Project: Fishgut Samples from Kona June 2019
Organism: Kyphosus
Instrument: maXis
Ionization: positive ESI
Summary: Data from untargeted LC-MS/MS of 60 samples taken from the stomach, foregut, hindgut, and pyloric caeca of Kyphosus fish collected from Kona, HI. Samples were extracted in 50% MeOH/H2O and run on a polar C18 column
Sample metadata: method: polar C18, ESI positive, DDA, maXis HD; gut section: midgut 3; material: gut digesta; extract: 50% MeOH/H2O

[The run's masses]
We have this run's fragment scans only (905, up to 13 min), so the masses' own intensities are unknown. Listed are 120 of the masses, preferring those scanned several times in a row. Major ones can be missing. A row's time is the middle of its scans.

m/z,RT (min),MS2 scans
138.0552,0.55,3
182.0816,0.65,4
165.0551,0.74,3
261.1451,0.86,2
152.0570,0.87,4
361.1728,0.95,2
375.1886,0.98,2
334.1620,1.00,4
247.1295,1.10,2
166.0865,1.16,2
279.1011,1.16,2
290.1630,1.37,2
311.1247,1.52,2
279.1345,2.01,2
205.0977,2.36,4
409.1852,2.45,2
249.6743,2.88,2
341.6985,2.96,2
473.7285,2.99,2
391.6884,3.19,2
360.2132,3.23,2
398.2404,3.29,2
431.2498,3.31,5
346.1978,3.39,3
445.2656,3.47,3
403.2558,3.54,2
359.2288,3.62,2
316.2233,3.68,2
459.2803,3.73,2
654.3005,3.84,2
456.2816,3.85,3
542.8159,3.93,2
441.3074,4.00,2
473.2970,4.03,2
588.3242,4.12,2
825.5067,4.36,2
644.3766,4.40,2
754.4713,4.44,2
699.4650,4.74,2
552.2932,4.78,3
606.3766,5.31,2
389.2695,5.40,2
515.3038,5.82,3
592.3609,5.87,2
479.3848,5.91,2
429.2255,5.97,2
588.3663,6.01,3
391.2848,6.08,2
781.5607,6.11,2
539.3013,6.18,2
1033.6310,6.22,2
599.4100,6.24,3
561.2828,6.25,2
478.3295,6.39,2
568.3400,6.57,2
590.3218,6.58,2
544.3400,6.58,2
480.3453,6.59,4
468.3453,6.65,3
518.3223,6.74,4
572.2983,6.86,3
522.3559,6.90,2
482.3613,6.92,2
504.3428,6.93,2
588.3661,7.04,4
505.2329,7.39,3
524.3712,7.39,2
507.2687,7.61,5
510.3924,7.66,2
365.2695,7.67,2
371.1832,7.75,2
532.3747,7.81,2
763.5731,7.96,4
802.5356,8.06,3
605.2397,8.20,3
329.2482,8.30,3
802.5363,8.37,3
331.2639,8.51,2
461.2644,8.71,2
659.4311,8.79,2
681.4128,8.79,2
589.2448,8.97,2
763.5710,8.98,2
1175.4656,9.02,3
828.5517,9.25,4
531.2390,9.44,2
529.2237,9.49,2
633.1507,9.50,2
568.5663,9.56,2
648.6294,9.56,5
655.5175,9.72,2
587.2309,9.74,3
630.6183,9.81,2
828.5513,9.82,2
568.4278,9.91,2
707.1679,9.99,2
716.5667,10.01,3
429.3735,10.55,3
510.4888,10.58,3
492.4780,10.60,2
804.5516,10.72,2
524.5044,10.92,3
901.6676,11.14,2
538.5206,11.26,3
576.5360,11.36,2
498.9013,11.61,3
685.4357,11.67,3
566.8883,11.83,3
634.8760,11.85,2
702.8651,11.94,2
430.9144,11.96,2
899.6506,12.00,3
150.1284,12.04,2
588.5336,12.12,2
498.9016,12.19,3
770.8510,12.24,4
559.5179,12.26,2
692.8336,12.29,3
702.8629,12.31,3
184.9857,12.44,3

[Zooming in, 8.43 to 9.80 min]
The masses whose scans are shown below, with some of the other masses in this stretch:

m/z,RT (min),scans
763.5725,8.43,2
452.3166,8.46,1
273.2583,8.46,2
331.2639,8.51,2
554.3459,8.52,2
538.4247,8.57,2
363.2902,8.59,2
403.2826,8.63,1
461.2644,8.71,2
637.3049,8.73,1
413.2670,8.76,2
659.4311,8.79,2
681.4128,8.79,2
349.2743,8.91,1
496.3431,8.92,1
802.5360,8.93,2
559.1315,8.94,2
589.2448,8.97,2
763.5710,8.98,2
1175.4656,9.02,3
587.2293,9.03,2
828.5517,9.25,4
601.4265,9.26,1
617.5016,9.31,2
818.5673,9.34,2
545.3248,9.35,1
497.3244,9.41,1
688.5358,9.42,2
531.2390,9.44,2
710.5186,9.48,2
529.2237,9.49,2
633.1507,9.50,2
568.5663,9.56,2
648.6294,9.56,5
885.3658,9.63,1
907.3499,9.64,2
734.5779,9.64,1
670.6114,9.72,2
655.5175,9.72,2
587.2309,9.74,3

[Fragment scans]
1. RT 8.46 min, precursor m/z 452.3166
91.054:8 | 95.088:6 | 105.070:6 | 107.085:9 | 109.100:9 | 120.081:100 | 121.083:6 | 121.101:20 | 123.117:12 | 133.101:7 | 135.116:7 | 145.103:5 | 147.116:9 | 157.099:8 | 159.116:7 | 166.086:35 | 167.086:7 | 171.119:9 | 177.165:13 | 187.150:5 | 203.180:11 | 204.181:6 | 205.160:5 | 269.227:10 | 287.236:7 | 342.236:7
Tentatively the lipid FA 20:4 amide of phenylalanine (C29H41NO3, [M+H]+).
Peak formulas, by exact mass:
91.054 C7H7+
105.070 C8H9+
107.085 C8H11+
120.081 C8H10N+
121.101 C9H13+
123.117 C9H15+
133.101 C10H13+
166.086 C9H12NO2+
167.086 C13H11+
203.180 C15H23+
205.160 C14H21O+
269.227 C20H29+ (C9H13NO3 lost)
287.236 C20H31O+ (C9H11NO2 lost)

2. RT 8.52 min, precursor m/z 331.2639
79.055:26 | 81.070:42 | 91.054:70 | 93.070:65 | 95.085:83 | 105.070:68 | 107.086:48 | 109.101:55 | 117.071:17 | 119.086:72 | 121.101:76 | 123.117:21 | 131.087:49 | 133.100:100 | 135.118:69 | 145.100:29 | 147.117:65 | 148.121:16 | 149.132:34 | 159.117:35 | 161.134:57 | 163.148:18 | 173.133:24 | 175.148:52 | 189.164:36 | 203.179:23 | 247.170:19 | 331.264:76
Tentatively the lipid FA 22:4;O (C22H36O3, [M+H-H2O]+).
Peak formulas, by exact mass:
79.055 C6H7+
81.070 C6H9+
91.054 C7H7+
93.070 C7H9+
95.085 C7H11+
105.070 C8H9+
107.086 C8H11+
109.101 C8H13+
117.071 C9H9+
119.086 C9H11+
121.101 C9H13+
123.117 C9H15+
131.087 C10H11+
133.100 C10H13+ (C12H22O2 lost)
135.118 C10H15+ (C12H20O2 lost)
147.117 C11H15+ (C11H20O2 lost)
159.117 C12H15+ (C10H20O2 lost)
161.134 C12H17+ (C10H18O2 lost)
163.148 C12H19+ (C10H16O2 lost)
173.133 C13H17+ (C9H18O2 lost)
175.148 C13H19+ (C9H16O2 lost)
189.164 C14H21+ (C8H14O2 lost)
203.179 C15H23+ (C7H12O2 lost)
247.170 C16H23O2+ (C6H12 lost)
331.264 C22H35O2+ precursor

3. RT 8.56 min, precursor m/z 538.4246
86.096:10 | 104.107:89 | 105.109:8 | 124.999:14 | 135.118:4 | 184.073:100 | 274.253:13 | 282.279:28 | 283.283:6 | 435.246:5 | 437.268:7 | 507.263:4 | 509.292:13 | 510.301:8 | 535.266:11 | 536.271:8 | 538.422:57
Tentatively the lipid LPC O-20:0 (C28H60NO6P, [M+H]+).
Peak formulas, by exact mass:
86.096 C5H12N+
104.107 C5H14NO+
124.999 C2H6O4P+
135.118 C10H15+
184.073 C5H15NO4P+
274.253 C19H32N+
282.279 C18H36NO+
538.422 C28H61NO6P+ precursor

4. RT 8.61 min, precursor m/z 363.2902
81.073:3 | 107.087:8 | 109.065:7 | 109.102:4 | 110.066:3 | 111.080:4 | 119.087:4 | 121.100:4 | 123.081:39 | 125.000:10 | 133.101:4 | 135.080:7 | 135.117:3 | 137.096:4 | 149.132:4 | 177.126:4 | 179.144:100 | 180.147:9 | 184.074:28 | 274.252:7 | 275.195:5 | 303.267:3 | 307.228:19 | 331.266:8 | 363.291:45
[M+H]+ of C23H38O3; a weak lead is methyl 11-(3,4-dimethyl-5-pentylfuran-2-yl)undec-10-enoate, CCCCCc1oc(C=CCCCCCCCCC(=O)OC)c(C)c1C or something close to it.
Peak formulas, by exact mass:
109.065 C7H9O+
111.080 C7H11O+
123.081 C8H11O+
135.080 C9H11O+
179.144 C12H19O+ (C11H20O2 lost)
307.228 C19H31O3+ (C4H8 lost)
363.291 C23H39O3+ precursor

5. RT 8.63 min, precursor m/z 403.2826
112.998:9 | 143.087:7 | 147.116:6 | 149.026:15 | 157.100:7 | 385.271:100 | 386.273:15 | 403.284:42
Mass differences fit H2O to 385.271. By mass alone: 143.087 C11H11+. Ranked ion formulas (unconfirmed): C23H40NaO4+, score 0.19; C20H39N2O6+, score 0.09.

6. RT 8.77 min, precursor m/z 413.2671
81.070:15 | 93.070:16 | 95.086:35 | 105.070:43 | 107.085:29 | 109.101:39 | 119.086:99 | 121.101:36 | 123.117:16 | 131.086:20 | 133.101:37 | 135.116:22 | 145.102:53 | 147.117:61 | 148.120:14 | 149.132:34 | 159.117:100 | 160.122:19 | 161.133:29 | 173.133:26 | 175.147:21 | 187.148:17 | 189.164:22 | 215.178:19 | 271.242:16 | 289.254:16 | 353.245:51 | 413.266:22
Ion C24H38NaO4+, likely [M+Na]+ of C24H38O4; structure open.
Peak formulas, by exact mass:
81.070 C6H9+
93.070 C7H9+
95.086 C7H11+
105.070 C8H9+
107.085 C8H11+
109.101 C8H13+
119.086 C9H11+
121.101 C9H13+
123.117 C9H15+
131.086 C10H11+
133.101 C10H13+
135.116 C10H15+
145.102 C11H13+
147.117 C11H15+
149.132 C11H17+
159.117 C12H15+
161.133 C12H17+
173.133 C13H17+
187.148 C14H19+
189.164 C14H21+
289.254 C20H33O+ (C4H5NaO3 lost)
353.245 C22H34NaO2+ (C2H4O2 lost)
413.266 C24H38NaO4+ precursor

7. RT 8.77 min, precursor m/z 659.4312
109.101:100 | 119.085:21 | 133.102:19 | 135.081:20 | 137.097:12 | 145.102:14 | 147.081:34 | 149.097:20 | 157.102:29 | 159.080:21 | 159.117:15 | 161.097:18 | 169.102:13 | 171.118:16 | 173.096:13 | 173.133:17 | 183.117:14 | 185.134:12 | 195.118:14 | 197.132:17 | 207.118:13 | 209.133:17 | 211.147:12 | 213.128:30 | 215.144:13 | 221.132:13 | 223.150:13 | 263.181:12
C42H58O6, seen as [M+H]+. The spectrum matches Fucoxanthin, CC(=O)OC1CC(C)(C)C(=C=CC(C)=CC=CC(C)=CC=CC=C(C)C=CC=C(C)C(=O)CC23OC2(C)CC(O)CC3(C)C)C(C)(O)C1 (MSI level 2). (Lipids and lipid-like molecules / Prenol lipids).
Peak formulas, by exact mass:
109.101 C8H13+
119.085 C9H11+
133.102 C10H13+
135.081 C9H11O+
137.097 C9H13O+
145.102 C11H13+
147.081 C10H11O+
157.102 C12H13+
159.080 C11H11O+
159.117 C12H15+
161.097 C11H13O+
169.102 C13H13+
171.118 C13H15+
173.096 C12H13O+
173.133 C13H17+
183.117 C14H15+
185.134 C14H17+
195.118 C15H15+
197.132 C15H17+
207.118 C16H15+
209.133 C16H17+
213.128 C15H17O+
215.144 C15H19O+
221.132 C17H17+
223.150 C17H19+
263.181 C20H23+

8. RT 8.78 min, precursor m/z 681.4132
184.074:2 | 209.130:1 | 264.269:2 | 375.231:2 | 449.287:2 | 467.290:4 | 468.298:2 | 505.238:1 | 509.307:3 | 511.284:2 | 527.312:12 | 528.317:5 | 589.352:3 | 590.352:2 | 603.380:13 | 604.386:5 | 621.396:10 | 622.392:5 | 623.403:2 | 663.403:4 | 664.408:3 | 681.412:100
Elutes with scan 7, and together they fit one molecule, C42H58O6, as [M+H]+ there and [M+Na]+ here. Likely Fucoxanthin, CC(=O)OC1CC(C)(C)C(=C=CC(C)=CC=CC(C)=CC=CC=C(C)C=CC=C(C)C(=O)CC23OC2(C)CC(O)CC3(C)C)C(C)(O)C1 (C42H58O6, [M+Na]+). Class: Prenol lipids.
Chance of each structure for C42H58O6 [M+Na]+:
Fucoxanthin, CC(=O)OC1CC(C)(C)C(=C=CC(C)=CC=CC(C)=CC=CC=C(C)C=CC=C(C)C(=O)CC23OC2(C)CC(O)CC3(C)C)C(C)(O)C1 (0.79)
CC(=O)OC1CC(C)(C)C2(C=CC(C)=CC=CC(C)=CC=CC=C(C)C=CC=C(C)C(=O)CC34OC3(C)CC(O)CC4(C)C)OC2(C)C1 (0.03)
none of these (0.18)
Peak formulas, by exact mass:
509.307 C35H41O3+
527.312 C33H44NaO4+ (C9H14O2 lost)
603.380 C40H52NaO3+ (C2H6O3 lost)
621.396 C42H53O4+
663.403 C42H56NaO5+ (H2O lost)
664.408 C42H57NaO5+•
681.412 C42H58NaO6+ precursor

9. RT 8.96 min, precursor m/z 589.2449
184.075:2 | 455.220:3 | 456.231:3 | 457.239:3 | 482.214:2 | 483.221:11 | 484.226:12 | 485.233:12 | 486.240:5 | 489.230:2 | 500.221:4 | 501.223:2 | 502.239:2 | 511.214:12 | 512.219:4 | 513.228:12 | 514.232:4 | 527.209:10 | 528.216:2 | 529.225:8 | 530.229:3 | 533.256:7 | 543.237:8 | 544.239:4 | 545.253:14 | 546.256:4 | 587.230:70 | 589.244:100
Best ion formula, uncertain: C35H33N4O5+.

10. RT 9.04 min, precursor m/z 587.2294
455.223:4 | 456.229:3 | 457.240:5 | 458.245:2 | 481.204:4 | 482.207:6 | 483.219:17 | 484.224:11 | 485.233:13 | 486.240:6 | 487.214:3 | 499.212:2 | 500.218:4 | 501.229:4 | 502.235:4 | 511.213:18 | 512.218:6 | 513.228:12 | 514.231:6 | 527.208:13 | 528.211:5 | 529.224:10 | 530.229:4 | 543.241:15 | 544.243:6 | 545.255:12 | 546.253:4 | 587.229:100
Mass differences fit CO2 to 543.241, C2H4O2 to 527.208, C2H2O3 to 513.228, C3H2O3 to 501.229.

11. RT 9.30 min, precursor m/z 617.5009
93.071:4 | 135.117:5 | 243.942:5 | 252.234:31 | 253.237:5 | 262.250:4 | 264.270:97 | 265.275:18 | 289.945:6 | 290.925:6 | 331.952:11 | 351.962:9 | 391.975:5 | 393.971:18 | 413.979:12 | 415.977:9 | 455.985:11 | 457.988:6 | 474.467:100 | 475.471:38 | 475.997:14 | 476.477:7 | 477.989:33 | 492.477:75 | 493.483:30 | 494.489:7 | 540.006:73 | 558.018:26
Best ion formula, uncertain: C34H70N2O5P+. Class: Sphingolipids.
Peak formulas, by exact mass:
135.117 C10H15+
252.234 C16H30NO+
264.270 C18H34N+
474.467 C32H60NO+
492.477 C32H62NO2+ (C2H8NO3P lost)

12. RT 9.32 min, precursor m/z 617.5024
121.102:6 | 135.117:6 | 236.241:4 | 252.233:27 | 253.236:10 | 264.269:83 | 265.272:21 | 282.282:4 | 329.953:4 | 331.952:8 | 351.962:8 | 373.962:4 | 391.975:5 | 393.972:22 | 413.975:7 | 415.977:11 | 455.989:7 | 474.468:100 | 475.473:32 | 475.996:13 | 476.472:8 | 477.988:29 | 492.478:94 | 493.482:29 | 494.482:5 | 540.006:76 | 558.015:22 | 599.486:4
Best ion formula, uncertain: C34H70N2O5P+. Class: Sphingolipids.
Peak formulas, by exact mass:
121.102 C9H13+
135.117 C10H15+
252.233 C16H30NO+
264.269 C18H34N+
474.468 C32H60NO+
492.478 C32H62NO2+ (C2H8NO3P lost)

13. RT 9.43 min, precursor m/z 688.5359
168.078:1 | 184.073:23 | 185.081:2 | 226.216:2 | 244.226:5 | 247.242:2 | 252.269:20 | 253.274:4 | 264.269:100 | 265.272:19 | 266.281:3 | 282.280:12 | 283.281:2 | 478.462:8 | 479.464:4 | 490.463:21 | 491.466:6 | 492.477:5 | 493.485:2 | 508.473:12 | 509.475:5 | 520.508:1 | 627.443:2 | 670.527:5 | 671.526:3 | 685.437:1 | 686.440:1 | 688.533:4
Tentatively the lipid HexCer 32:1;O3 (C38H73NO9, [M+H]+).
Peak formulas, by exact mass:
252.269 C17H34N+
264.269 C18H34N+
282.280 C18H36NO+
478.462 C31H60NO2+
479.464 C35H59+
490.463 C32H60NO2+ (C6H14O7 lost)
492.477 C32H62NO2+ (C6H12O7 lost)
508.473 C32H62NO3+ (C6H12O6 lost)
670.527 C38H72NO8+ (H2O lost)
688.533 C38H74NO9+ precursor

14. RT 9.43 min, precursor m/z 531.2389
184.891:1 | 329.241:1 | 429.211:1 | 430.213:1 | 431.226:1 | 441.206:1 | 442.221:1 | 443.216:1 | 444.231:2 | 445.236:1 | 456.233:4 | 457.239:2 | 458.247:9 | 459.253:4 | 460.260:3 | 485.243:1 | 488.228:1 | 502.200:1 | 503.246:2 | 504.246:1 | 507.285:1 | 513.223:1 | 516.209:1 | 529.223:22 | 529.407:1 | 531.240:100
Best ion formula, uncertain: C33H31N4O3+.

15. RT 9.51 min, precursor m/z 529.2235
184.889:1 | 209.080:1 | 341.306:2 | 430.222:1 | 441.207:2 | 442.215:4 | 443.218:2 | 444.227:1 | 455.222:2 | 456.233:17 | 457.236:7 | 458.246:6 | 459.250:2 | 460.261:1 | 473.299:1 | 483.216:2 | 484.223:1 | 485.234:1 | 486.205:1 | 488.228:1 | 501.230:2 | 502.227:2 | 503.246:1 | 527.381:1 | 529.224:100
Best ion formula, uncertain: C33H29N4O3+. A better scan would help confirm this.

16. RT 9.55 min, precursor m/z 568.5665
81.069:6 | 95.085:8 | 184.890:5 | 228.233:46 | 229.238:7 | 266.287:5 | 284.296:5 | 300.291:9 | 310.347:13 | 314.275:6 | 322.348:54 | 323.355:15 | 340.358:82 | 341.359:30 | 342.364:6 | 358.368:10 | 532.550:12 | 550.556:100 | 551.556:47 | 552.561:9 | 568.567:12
Likely the lipid Cer 36:0;O2 (C36H73NO3, [M+H]+).
Peak formulas, by exact mass:
81.069 C6H9+
95.085 C7H11+
228.233 C14H30NO+
284.296 C18H38NO+
300.291 C18H38NO2+
310.347 C21H44N+
322.348 C22H44N+
340.358 C22H46NO+
358.368 C22H48NO2+
550.556 C36H72NO2+ (H2O lost)
568.567 C36H74NO3+ precursor

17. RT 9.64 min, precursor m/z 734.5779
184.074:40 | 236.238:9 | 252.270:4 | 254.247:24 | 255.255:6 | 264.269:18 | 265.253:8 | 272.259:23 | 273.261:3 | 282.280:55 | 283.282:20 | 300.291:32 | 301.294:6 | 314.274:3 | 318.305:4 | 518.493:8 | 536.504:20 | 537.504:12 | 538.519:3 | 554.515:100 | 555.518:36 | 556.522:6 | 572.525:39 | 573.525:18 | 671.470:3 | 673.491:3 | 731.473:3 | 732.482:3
Mass differences fit C6H10O5 to 572.525, C6H12O6 to 554.515.

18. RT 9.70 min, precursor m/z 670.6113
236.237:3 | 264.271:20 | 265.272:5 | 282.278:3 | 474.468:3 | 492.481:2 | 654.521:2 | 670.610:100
The ion is C42H81NNaO3+. This ion alone may not settle the call.

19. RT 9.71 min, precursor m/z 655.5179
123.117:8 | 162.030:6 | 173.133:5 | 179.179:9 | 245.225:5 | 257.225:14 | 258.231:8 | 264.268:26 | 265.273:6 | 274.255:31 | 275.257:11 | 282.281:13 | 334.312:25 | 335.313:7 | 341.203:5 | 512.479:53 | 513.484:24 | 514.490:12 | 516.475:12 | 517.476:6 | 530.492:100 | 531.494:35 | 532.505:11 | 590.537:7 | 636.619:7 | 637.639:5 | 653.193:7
By mass alone: 173.133 C13H17+, 123.117 C9H15+.

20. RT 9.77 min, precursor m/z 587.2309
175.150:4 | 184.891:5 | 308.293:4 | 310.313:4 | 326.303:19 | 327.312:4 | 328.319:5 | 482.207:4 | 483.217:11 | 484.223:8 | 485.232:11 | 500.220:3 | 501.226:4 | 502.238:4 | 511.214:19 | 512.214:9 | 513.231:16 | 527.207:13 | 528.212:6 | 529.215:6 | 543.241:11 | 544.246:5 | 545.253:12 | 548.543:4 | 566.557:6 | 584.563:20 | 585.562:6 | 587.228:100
Mass differences fit CO2 to 543.241, C2H2O3 to 513.231.

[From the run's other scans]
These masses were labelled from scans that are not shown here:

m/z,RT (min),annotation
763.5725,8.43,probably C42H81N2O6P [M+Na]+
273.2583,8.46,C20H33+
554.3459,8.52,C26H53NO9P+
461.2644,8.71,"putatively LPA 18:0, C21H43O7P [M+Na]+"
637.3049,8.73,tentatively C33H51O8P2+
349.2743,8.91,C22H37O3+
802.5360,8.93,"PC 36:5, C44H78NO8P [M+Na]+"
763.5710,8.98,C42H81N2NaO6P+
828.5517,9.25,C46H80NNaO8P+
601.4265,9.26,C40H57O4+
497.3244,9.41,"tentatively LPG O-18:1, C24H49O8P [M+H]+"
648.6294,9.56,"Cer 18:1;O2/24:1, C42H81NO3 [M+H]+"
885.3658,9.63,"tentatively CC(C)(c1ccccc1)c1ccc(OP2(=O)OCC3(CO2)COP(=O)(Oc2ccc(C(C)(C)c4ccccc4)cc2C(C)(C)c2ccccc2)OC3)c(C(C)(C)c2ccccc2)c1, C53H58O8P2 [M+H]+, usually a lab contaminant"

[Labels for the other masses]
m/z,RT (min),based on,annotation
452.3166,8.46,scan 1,"tentatively FA 20:4 amide of phenylalanine, C29H41NO3 [M+H]+"
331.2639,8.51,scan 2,"tentatively FA 22:4;O, C22H36O3 [M+H-H2O]+"
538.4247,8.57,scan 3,"tentatively LPC O-20:0, C28H60NO6P [M+H]+"
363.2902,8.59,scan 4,"tentatively methyl 11-(3,4-dimethyl-5-pentylfuran-2-yl)undec-10-enoate or an isomer, C23H38O3 [M+H]+"
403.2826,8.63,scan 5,not assigned
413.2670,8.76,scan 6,probably C24H38O4 [M+Na]+
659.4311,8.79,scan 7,"putatively Fucoxanthin, C42H58O6 [M+H]+"
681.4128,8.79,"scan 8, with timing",probably [M+Na]+ of the molecule that gives 659.4311 (putatively Fucoxanthin)
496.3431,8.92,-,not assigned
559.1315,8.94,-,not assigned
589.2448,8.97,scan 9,tentatively C35H33N4O5+
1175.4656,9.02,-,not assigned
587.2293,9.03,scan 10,not assigned
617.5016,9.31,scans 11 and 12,tentatively C34H70N2O5P+
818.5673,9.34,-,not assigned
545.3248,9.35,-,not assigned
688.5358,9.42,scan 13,"tentatively HexCer 32:1;O3, C38H73NO9 [M+H]+"
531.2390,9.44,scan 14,tentatively C33H31N4O3+
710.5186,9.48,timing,probably [M+Na]+ of the molecule that gives 688.5358 (tentatively HexCer 32:1;O3)
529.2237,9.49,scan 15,tentatively C33H29N4O3+
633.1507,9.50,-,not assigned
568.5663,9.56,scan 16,"likely Cer 36:0;O2, C36H73NO3 [M+H]+"
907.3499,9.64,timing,"probably [M+Na]+ of the molecule that gives 885.3658 (C53H58O8P2), usually a lab contaminant"
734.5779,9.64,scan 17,not assigned
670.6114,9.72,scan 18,probably C42H81NNaO3+
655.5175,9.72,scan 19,not assigned
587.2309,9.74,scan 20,not assigned

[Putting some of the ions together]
- At 8.79 min, 2 masses probably come from one molecule, putatively Fucoxanthin (C42H58O6): 659.4311 [M+H]+ and 681.4128 [M+Na]+.
- At 9.42 min, 2 masses probably come from one molecule, tentatively HexCer 32:1;O3 (C38H73NO9): 688.5358 [M+H]+ and 710.5186 [M+Na]+.
- At 9.63 min, 2 masses probably come from one molecule, tentatively CC(C)(c1ccccc1)c1ccc(OP2(=O)OCC3(CO2)COP(=O)(Oc2ccc(C(C)(C)c4ccccc4)cc2C(C)(C)c2ccccc2)OC3)c(C(C)(C)c2ccccc2)c1 (C53H58O8P2), usually a lab contaminant: 885.3658 [M+H]+ and 907.3499 [M+Na]+.